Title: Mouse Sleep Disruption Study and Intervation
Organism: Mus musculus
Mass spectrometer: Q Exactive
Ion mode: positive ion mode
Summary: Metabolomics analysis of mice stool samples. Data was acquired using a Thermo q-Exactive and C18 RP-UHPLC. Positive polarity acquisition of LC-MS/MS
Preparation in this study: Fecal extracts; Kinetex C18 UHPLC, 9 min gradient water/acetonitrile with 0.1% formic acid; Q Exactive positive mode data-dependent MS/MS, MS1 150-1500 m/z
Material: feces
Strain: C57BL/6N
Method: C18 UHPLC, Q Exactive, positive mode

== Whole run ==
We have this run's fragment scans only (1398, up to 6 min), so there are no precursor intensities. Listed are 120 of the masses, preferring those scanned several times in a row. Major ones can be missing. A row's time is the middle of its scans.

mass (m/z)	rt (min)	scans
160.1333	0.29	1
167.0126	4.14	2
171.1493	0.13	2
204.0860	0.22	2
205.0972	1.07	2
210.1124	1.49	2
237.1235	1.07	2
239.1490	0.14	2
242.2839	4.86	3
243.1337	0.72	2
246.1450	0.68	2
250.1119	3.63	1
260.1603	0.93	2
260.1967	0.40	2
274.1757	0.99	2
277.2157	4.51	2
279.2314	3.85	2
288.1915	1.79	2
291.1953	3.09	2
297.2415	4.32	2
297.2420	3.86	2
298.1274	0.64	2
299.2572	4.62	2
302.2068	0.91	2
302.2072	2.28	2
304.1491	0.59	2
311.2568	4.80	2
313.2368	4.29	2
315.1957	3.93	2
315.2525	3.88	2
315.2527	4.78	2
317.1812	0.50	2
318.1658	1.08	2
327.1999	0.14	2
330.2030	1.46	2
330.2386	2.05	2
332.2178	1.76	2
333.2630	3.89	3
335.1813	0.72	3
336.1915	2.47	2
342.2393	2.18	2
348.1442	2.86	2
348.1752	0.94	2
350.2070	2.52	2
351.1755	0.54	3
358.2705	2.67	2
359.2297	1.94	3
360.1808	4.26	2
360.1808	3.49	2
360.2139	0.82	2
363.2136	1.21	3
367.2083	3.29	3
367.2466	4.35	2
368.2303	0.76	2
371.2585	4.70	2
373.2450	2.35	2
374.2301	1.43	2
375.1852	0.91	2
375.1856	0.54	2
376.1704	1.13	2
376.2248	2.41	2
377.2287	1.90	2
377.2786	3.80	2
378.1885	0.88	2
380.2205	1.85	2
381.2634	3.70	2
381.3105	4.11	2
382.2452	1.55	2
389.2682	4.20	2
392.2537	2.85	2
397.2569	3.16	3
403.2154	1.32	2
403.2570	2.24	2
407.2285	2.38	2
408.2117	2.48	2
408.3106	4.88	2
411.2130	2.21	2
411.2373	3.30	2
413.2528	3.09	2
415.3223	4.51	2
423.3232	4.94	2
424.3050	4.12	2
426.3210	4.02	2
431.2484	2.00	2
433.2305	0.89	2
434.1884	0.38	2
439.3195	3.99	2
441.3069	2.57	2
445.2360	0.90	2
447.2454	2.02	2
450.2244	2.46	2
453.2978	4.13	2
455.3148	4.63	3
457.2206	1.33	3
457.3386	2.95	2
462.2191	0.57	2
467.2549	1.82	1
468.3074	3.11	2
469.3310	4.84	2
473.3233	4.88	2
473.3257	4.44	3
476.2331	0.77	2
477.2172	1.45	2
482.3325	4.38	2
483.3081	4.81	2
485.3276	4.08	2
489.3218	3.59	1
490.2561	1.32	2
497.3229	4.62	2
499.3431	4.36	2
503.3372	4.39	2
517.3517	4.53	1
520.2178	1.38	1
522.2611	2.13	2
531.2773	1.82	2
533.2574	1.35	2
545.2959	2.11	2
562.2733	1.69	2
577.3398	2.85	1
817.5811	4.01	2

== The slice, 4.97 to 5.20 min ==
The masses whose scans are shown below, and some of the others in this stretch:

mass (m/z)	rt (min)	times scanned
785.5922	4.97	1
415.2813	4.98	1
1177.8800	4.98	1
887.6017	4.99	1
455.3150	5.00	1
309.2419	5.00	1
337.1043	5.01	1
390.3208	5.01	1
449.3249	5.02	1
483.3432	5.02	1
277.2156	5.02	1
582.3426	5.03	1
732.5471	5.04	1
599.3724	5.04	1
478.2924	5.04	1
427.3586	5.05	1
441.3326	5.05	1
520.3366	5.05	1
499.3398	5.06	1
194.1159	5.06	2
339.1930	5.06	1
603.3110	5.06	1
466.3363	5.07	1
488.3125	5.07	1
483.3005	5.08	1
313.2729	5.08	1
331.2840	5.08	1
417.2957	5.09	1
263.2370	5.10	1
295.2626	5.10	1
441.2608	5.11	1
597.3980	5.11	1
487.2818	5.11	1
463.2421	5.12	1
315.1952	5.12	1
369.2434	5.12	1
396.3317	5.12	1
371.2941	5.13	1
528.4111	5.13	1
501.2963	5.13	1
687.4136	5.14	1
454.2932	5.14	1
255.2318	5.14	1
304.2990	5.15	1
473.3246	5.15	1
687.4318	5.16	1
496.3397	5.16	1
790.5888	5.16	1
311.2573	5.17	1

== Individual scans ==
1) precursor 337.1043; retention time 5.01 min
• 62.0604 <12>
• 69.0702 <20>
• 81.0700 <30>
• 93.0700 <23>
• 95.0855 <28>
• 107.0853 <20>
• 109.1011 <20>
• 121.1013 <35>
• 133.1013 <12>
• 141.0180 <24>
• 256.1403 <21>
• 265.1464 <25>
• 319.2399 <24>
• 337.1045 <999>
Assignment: Likely formula C18H18O5 ([M+Na]+, ion C18H18NaO5+). This scan alone may not settle the call.
Peak assignments: 69.0702 = C5H9+; 81.0700 = C6H9+; 93.0700 = C7H9+; 95.0855 = C7H11+; 107.0853 = C8H11+; 109.1011 = C8H13+; 121.1013 = C9H13+; 133.1013 = C10H13+; 141.0180 = C6H5O4+; 337.1045 = precursor

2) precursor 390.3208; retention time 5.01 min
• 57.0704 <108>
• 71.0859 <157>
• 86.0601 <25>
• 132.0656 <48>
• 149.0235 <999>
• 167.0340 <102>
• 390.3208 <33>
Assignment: Likely formula C21H40O5 ([M+NH4]+, ion C21H44NO5+).

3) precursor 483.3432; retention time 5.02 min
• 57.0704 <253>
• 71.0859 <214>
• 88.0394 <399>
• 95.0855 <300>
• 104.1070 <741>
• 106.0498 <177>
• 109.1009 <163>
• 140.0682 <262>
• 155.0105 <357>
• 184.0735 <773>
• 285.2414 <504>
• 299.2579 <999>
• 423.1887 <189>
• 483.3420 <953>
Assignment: Small ions: 109.1009 C8H13+, 106.0498 C3H8NO3+, 104.1070 C5H14NO+, 95.0855 C7H11+, 88.0394 C3H6NO2+, 71.0859 C5H11+, 57.0704 C4H9+. Possible markers: 104.1070 (choline).

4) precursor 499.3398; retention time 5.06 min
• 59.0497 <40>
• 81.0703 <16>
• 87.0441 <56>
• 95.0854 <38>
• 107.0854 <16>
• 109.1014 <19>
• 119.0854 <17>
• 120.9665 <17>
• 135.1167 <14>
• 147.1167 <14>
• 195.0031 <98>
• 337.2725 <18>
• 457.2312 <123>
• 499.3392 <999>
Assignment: Likely formula C29H48O5 ([M+Na]+, ion C29H48NaO5+).
Peak assignments: 59.0497 = C3H7O+; 81.0703 = C6H9+; 87.0441 = C4H7O2+; 95.0854 = C7H11+; 107.0854 = C8H11+; 109.1014 = C8H13+; 119.0854 = C9H11+; 135.1167 = C10H15+; 147.1167 = C11H15+; 499.3392 = precursor

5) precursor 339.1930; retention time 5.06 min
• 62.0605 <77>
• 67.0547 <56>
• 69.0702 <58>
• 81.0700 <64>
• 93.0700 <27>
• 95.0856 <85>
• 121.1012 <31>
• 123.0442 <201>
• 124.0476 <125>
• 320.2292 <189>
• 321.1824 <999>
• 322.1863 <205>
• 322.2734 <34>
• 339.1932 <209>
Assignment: Likely formula C20H28O3 ([M+Na]+, ion C20H28NaO3+). Class: Prenol lipids.
Ranked candidates for C20H28O3 [M+Na]+: CC(C)(O)c1ccc2c(c1)CCC1C(C)(C(=O)O)CCCC21C 10%; CC(C)c1ccc2c(c1)C(O)CC1C(C)(C(=O)O)CCCC21C 7%; not listed 83%
Peak assignments: 67.0547 = C5H7+; 69.0702 = C5H9+; 81.0700 = C6H9+; 95.0856 = C7H11+; 123.0442 = C7H7O2+; 321.1824 = C20H26NaO2+ loss of H2O; 339.1932 = precursor

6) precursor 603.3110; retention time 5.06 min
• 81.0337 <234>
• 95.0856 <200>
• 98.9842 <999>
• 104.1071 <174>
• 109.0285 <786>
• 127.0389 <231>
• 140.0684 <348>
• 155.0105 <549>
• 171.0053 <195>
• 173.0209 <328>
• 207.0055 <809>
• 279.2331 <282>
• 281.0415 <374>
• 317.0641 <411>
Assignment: Best ion formula, uncertain: C26H52O13P+.
Peak assignments: 81.0337 = C5H5O+; 95.0856 = C7H11+; 98.9842 = H4O4P+; 109.0285 = C6H5O2+; 127.0389 = C6H7O3+; 155.0105 = C3H8O5P+; 171.0053 = C3H8O6P+; 173.0209 = C3H10O6P+; 207.0055 = C6H8O6P+; 279.2331 = C18H31O2+; 281.0415 = C9H14O8P+

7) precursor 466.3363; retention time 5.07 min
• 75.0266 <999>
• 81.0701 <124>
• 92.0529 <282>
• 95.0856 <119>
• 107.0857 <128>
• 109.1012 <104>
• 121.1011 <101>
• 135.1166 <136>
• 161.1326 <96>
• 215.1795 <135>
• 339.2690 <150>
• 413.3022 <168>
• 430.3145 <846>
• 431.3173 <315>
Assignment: Likely formula C27H47NO3S ([M+H]+, ion C27H48NO3S+). Class: Steroids and steroid derivatives.
Ranked candidates for C27H47NO3S [M+H]+: CSCCNC(=O)CCC(C)C1CCC2C3CCC4CC(O)CCC4(C)C3CC(O)C12C 16%; CSCCNC(=O)CCC(C)C1CCC2C3C(O)CC4CC(O)CCC4(C)C3CCC12C 11%; CSCCNC(=O)CCC(C)C1CCC2C3CC(O)C4CC(O)CCC4(C)C3CCC12C (in silico) 3%; not listed 70%
Peak assignments: 75.0266 = C3H7S+; 81.0701 = C6H9+; 92.0529 = C3H10NS+; 95.0856 = C7H11+; 107.0857 = C8H11+; 109.1012 = C8H13+; 121.1011 = C9H13+; 135.1166 = C10H15+; 161.1326 = C12H17+; 215.1795 = C16H23+; 339.2690 = C24H35O+; 430.3145 = C27H44NOS+ loss of 2 H2O

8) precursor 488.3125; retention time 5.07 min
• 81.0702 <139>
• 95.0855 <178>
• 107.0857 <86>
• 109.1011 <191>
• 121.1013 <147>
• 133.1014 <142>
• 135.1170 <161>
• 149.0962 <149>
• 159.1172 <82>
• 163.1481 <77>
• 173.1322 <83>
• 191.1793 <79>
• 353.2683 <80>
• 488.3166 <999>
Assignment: Small ions: 173.1322 C13H17+, 163.1481 C12H19+, 159.1172 C12H15+, 135.1170 C10H15+, 133.1014 C10H13+, 121.1013 C9H13+, 109.1011 C8H13+, 107.0857 C8H11+, 95.0855 C7H11+, 81.0702 C6H9+. Ranked ion formulas (unconfirmed): C25H47NO6P+, score 0.46.

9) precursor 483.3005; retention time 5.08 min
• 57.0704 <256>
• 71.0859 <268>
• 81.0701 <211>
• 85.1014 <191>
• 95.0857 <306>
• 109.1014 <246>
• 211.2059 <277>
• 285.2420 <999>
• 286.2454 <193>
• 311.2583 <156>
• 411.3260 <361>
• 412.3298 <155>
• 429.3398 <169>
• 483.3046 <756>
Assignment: Small ions: 109.1014 C8H13+, 95.0857 C7H11+, 85.1014 C6H13+, 81.0701 C6H9+, 71.0859 C5H11+, 57.0704 C4H9+.

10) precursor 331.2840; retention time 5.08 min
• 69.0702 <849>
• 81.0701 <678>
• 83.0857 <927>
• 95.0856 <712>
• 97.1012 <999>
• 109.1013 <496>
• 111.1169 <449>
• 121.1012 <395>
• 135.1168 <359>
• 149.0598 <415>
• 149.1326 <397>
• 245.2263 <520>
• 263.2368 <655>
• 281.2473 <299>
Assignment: Likely formula C19H38O4 ([M+H]+, ion C19H39O4+).
Ranked candidates for C19H38O4 [M+H]+: methyl 9,18-dihydroxyoctadecanoate, COC(=O)CCCCCCCC(O)CCCCCCCCCO 18%; methyl 10,18-dihydroxyoctadecanoate, COC(=O)CCCCCCCCC(O)CCCCCCCCO 16%; methyl 9,10-dihydroxyoctadecanoate, CCCCCCCCC(O)C(O)CCCCCCCC(=O)OC 4%; not listed 62%
Peak assignments: 69.0702 = C5H9+; 81.0701 = C6H9+; 83.0857 = C6H11+; 95.0856 = C7H11+; 97.1012 = C7H13+; 109.1013 = C8H13+; 111.1169 = C8H15+; 121.1012 = C9H13+; 135.1168 = C10H15+; 149.1326 = C11H17+; 245.2263 = C18H29+; 263.2368 = C18H31O+; 281.2473 = C18H33O2+

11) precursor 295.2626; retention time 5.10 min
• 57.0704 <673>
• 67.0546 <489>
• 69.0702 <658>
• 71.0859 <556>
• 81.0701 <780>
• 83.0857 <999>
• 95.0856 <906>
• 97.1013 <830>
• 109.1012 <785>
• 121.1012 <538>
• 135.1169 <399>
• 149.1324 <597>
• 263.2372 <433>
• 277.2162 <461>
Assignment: Elutes with scan 10, and the two masses fit one molecule, C19H38O4, as [M+H]+ there and [M+H-2H2O]+ here. Without that clue: A weak lead: FA 18:1;O methyl ester, C19H36O3, [M+H-H2O]+.
Peak assignments: 57.0704 = C4H9+; 67.0546 = C5H7+; 69.0702 = C5H9+; 71.0859 = C5H11+; 81.0701 = C6H9+; 83.0857 = C6H11+; 95.0856 = C7H11+; 97.1013 = C7H13+; 109.1012 = C8H13+; 121.1012 = C9H13+; 135.1169 = C10H15+; 149.1324 = C11H17+; 263.2372 = C18H31O+ loss of CH4O

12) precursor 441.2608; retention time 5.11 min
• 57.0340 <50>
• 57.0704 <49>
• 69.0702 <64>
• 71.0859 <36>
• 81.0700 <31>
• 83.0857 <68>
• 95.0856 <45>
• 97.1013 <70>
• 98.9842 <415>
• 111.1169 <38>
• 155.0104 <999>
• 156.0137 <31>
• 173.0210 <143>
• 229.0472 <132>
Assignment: A weak lead: LPG O-14:1, C20H41O8P, [M+H]+.
Peak assignments: 57.0340 = C3H5O+; 57.0704 = C4H9+; 69.0702 = C5H9+; 83.0857 = C6H11+; 95.0856 = C7H11+; 97.1013 = C7H13+; 98.9842 = H4O4P+; 155.0104 = C3H8O5P+; 173.0210 = C3H10O6P+; 229.0472 = C6H14O7P+

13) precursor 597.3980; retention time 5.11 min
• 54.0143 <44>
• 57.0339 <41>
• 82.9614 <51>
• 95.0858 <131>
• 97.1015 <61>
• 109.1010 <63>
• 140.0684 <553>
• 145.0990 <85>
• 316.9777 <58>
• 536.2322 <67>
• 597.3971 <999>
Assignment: Small ions: 109.1010 C8H13+, 97.1015 C7H13+, 95.0858 C7H11+, 57.0339 C3H5O+.

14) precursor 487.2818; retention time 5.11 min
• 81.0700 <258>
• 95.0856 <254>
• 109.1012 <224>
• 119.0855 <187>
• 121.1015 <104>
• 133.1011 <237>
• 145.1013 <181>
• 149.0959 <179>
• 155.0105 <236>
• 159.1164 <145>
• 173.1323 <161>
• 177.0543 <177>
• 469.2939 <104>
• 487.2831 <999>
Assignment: Ranked ion formulas (unconfirmed): C25H44O7P+, score 0.59. The first would be C25H43O7P as [M+H]+. Under C25H44O7P+: assigned ions: 177.0543 C10H9O3+, 173.1323 C13H17+, 159.1164 C12H15+, 155.0105 C3H8O5P+, 149.0959 C10H13O+, 145.1013 C11H13+, 133.1011 C10H13+, 121.1015 C9H13+, 119.0855 C9H11+, 109.1012 C8H13+, 95.0856 C7H11+, 81.0700 C6H9+.

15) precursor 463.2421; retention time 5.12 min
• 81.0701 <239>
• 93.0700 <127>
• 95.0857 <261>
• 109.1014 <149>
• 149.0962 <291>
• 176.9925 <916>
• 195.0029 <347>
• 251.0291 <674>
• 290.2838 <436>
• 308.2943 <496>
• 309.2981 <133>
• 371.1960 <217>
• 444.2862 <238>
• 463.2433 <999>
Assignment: Elutes with scan 12, and together they fit one molecule, C20H41O8P, as [M+H]+ there and [M+Na]+ here. Likely the lipid LPG O-14:1 (C20H41O8P, [M+Na]+).
Peak assignments: 81.0701 = C6H9+; 93.0700 = C7H9+; 95.0857 = C7H11+; 109.1014 = C8H13+; 149.0962 = C10H13O+; 176.9925 = C3H7NaO5P+; 195.0029 = C3H9NaO6P+; 251.0291 = C6H13NaO7P+; 371.1960 = C17H33NaO5P+ loss of C3H8O3; 463.2433 = precursor

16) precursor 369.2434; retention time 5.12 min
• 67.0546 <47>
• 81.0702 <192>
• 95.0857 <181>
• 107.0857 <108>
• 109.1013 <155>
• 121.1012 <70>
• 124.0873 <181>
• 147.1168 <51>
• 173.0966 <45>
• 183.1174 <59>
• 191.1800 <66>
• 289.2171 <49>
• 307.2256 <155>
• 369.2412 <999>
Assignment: Best ion formula, uncertain: C24H33O3+.
Peak assignments: 67.0546 = C5H7+; 81.0702 = C6H9+; 95.0857 = C7H11+; 107.0857 = C8H11+; 109.1013 = C8H13+; 121.1012 = C9H13+; 147.1168 = C11H15+; 173.0966 = C12H13O+; 183.1174 = C14H15+; 191.1800 = C14H23+; 289.2171 = C19H29O2+ loss of C5H4O; 369.2412 = precursor

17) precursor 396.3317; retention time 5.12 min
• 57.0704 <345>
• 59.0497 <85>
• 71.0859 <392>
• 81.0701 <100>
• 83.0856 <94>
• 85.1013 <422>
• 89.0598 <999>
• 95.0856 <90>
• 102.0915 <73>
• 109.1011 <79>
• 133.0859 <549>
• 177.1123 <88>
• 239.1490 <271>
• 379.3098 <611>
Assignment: [M+NH4]+ of C20H42O6; a weak lead is 2-[2-[2-[2-(2-decoxyethoxy)ethoxy]ethoxy]ethoxy]ethanol, CCCCCCCCCCOCCOCCOCCOCCOCCO or something close to it. Class: Organooxygen compounds.
Ranked candidates for C20H42O6 [M+NH4]+: 2-[2-[2-[2-(2-decoxyethoxy)ethoxy]ethoxy]ethoxy]ethanol, CCCCCCCCCCOCCOCCOCCOCCOCCO 47%; CCCCC(C)CCCCOCCOCCOCCOCCOCCO 6%; CCCCCCC(C)CCOCCOCCOCCOCCOCCO 5%; CC(C)CCCCCCCOCCOCCOCCOCCOCCO 4%; CCCCCC(C)CCCOCCOCCOCCOCCOCCO 4%; not listed 34%
Peak assignments: 57.0704 = C4H9+; 59.0497 = C3H7O+; 71.0859 = C5H11+; 81.0701 = C6H9+; 83.0856 = C6H11+; 85.1013 = C6H13+; 89.0598 = C4H9O2+; 95.0856 = C7H11+; 109.1011 = C8H13+; 133.0859 = C6H13O3+; 177.1123 = C8H17O4+; 239.1490 = C10H23O6+

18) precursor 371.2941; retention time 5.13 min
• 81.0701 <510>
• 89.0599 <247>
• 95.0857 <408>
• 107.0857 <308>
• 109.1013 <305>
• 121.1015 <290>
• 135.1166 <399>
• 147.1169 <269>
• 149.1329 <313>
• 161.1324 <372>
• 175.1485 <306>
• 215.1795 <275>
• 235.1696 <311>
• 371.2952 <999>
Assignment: Likely Methyl Deoxycholate, COC(=O)CCC(C)C1CCC2C3CCC4CC(O)CCC4(C)C3CC(O)C12C or a close isomer (C25H42O4, [M+H-2H2O]+).
Ranked candidates: Methyl Deoxycholate, COC(=O)CCC(C)C1CCC2C3CCC4CC(O)CCC4(C)C3CC(O)C12C as [M+H-2H2O]+ 47%; COC(=O)CCC(C)C1CCC2C3C(O)CC4CC(O)CCC4(C)C3CCC12C as [M+H-2H2O]+ 6%; COC(=O)CCC(C)C1CCC2C3CCC4C=CCCC4(C)C3CC(O)C12C as [M+H-H2O]+ 5%; COC(=O)CCC(C)C1CCC2C3CCC4CC(O)CCC4(C)C3C(O)CC12C as [M+H-2H2O]+ 5%; CC(CCC(=O)O)C1(C)CCC2C3C(O)CC4CC(O)CCC4(C)C3CCC21C as [M+H-2H2O]+ 3%; not listed 34%
Peak assignments: 81.0701 = C6H9+; 95.0857 = C7H11+; 107.0857 = C8H11+; 109.1013 = C8H13+; 121.1015 = C9H13+; 135.1166 = C10H15+; 147.1169 = C11H15+; 149.1329 = C11H17+; 161.1324 = C12H17+; 175.1485 = C13H19+; 215.1795 = C16H23+; 235.1696 = C15H23O2+; 371.2952 = precursor

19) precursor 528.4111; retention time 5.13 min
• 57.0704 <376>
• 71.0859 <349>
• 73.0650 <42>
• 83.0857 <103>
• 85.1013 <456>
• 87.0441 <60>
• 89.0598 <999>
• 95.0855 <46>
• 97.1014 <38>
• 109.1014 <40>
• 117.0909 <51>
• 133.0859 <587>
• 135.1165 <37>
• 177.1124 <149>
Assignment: [M+NH4]+ of C26H54O9; a weak lead is CCCCCCCCCCOCCOCCOCCOCCOCCOCCOCCOCCO or something close to it.
Ranked candidates for C26H54O9 [M+NH4]+: CCCCCCCCCCOCCOCCOCCOCCOCCOCCOCCOCCO 47%; not listed 53%
Peak assignments: 57.0704 = C4H9+; 71.0859 = C5H11+; 73.0650 = C4H9O+; 83.0857 = C6H11+; 85.1013 = C6H13+; 87.0441 = C4H7O2+; 89.0598 = C4H9O2+; 95.0855 = C7H11+; 109.1014 = C8H13+; 117.0909 = C6H13O2+; 133.0859 = C6H13O3+; 177.1124 = C8H17O4+

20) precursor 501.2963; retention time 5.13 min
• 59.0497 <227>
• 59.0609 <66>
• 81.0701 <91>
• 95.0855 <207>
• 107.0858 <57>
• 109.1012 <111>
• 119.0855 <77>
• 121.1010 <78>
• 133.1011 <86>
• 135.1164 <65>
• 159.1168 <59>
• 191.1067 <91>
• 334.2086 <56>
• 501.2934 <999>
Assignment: Small ions: 159.1168 C12H15+, 135.1164 C10H15+, 133.1011 C10H13+, 121.1010 C9H13+, 119.0855 C9H11+, 109.1012 C8H13+, 107.0858 C8H11+, 95.0855 C7H11+, 81.0701 C6H9+, 59.0609 C2H7N2+, 59.0497 C3H7O+. Ranked ion formulas (unconfirmed): C28H41N2O6+, score 0.32.

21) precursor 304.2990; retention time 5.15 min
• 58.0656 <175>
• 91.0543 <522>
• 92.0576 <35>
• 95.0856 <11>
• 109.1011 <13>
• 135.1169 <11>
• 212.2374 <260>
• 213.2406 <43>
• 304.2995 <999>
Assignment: Likely Benzododecinium, CCCCCCCCCCCC[N+](C)(C)Cc1ccccc1 or a close isomer (C21H38N, [M]+). Class: Benzene and substituted derivatives.
Peak assignments: 58.0656 = C3H8N+; 91.0543 = C7H7+; 212.2374 = C14H30N+ loss of C7H8; 304.2995 = precursor

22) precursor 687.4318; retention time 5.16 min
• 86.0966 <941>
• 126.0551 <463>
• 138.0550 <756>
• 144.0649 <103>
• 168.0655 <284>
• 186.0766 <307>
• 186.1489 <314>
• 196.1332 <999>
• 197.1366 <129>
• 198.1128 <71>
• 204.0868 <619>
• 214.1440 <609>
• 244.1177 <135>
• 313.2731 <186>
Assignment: Small ions: 144.0649 C6H10NO3+, 86.0966 C5H12N+. Possible markers: 86.0966 (leucine or isoleucine immonium).

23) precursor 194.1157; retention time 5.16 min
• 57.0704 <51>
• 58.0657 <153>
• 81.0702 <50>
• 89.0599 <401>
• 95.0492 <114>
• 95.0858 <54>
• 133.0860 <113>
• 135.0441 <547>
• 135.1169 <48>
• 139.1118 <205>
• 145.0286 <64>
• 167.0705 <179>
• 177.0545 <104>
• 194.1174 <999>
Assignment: Small ions: 135.1169 C10H15+, 95.0858 C7H11+, 89.0599 C4H9O2+, 81.0702 C6H9+, 58.0657 C3H8N+, 57.0704 C4H9+. Possible markers: 89.0599 (polyethylene glycol unit).

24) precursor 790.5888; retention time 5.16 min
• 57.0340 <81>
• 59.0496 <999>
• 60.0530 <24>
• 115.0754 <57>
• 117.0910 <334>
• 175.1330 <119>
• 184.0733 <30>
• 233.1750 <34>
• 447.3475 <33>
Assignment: Likely CC(O)COC(C)COC(C)COC(C)COC(C)COC(C)COC(C)COC(C)COC(C)COC(C)COC(C)COC(C)COC(C)CO (C39H80O14, [M+NH4]+).
Ranked candidates for C39H80O14 [M+NH4]+: CC(O)COC(C)COC(C)COC(C)COC(C)COC(C)COC(C)COC(C)COC(C)COC(C)COC(C)COC(C)COC(C)CO 77%; not listed 23%
Peak assignments: 57.0340 = C3H5O+; 59.0496 = C3H7O+; 115.0754 = C6H11O2+; 117.0910 = C6H13O2+; 175.1330 = C9H19O3+

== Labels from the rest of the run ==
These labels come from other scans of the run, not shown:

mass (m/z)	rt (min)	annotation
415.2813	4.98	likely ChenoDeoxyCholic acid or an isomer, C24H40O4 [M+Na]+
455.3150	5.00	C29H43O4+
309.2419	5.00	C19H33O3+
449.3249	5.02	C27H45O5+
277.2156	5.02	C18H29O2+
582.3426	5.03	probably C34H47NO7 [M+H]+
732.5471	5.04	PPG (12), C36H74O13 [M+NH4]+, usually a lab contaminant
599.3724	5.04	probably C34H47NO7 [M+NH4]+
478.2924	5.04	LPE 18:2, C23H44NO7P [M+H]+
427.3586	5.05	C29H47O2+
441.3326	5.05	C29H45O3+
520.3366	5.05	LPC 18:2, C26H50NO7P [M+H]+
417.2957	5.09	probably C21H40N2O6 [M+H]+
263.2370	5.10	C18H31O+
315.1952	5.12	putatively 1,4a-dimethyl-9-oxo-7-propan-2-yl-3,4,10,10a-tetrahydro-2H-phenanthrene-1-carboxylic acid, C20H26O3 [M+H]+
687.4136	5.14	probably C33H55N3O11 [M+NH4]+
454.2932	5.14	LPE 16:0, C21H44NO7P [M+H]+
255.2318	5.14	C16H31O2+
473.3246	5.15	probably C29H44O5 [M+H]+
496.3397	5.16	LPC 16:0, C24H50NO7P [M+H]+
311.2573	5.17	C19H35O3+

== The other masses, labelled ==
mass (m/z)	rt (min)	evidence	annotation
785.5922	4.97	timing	probably [2M+H]+ of the molecule that gives 415.2813 (likely ChenoDeoxyCholic acid or an isomer)
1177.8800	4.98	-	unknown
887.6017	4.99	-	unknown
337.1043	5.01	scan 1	probably C18H18O5 [M+Na]+
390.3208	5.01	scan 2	probably C21H40O5 [M+NH4]+
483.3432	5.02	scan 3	unknown
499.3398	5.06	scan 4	probably C29H48O5 [M+Na]+
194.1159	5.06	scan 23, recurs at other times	unknown (perhaps background, or a peak's tail)
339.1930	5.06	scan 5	probably C20H28O3 [M+Na]+
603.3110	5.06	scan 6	tentatively C26H52O13P+
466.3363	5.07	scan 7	probably C27H47NO3S [M+H]+
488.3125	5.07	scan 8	unknown
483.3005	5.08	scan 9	unknown
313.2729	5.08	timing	probably [M+H]+ of the molecule that gives 295.2626 (tentatively FA 18:1;O methyl ester)
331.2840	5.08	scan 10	probably C19H38O4 [M+H]+
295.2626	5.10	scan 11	tentatively FA 18:1;O methyl ester, C19H36O3 [M+H-H2O]+
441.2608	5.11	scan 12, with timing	probably [M+H]+ of the molecule that gives 463.2421 (likely LPG O-14:1)
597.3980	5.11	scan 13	unknown
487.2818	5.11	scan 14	unknown
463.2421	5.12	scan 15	likely LPG O-14:1, C20H41O8P [M+Na]+
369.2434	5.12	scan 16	tentatively C24H33O3+
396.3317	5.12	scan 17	tentatively 2-[2-[2-[2-(2-decoxyethoxy)ethoxy]ethoxy]ethoxy]ethanol or an isomer, C20H42O6 [M+NH4]+, usually a lab contaminant
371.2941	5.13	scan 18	likely Methyl Deoxycholate or an isomer, C25H42O4 [M+H-2H2O]+
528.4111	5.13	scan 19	tentatively CCCCCCCCCCOCCOCCOCCOCCOCCOCCOCCOCCO or an isomer, C26H54O9 [M+NH4]+, usually a lab contaminant
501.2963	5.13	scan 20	unknown
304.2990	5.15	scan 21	likely Benzododecinium or an isomer, C21H38N [M]+, usually a lab contaminant
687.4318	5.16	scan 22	unknown
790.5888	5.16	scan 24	likely CC(O)COC(C)COC(C)COC(C)COC(C)COC(C)COC(C)COC(C)COC(C)COC(C)COC(C)COC(C)COC(C)CO, C39H80O14 [M+NH4]+, usually a lab contaminant

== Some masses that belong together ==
- At 4.98 min, 2 masses probably come from one molecule, likely ChenoDeoxyCholic acid or an isomer (C24H40O4): 415.2813 [M+Na]+ and 785.5922 [2M+H]+.
- At 5.10 min, 2 masses probably come from one molecule, tentatively FA 18:1;O methyl ester (C19H36O3): 295.2626 [M+H-H2O]+ and 313.2729 [M+H]+.
- At 5.12 min, 2 masses probably come from one molecule, likely LPG O-14:1 (C20H41O8P): 463.2421 [M+Na]+ and 441.2608 [M+H]+.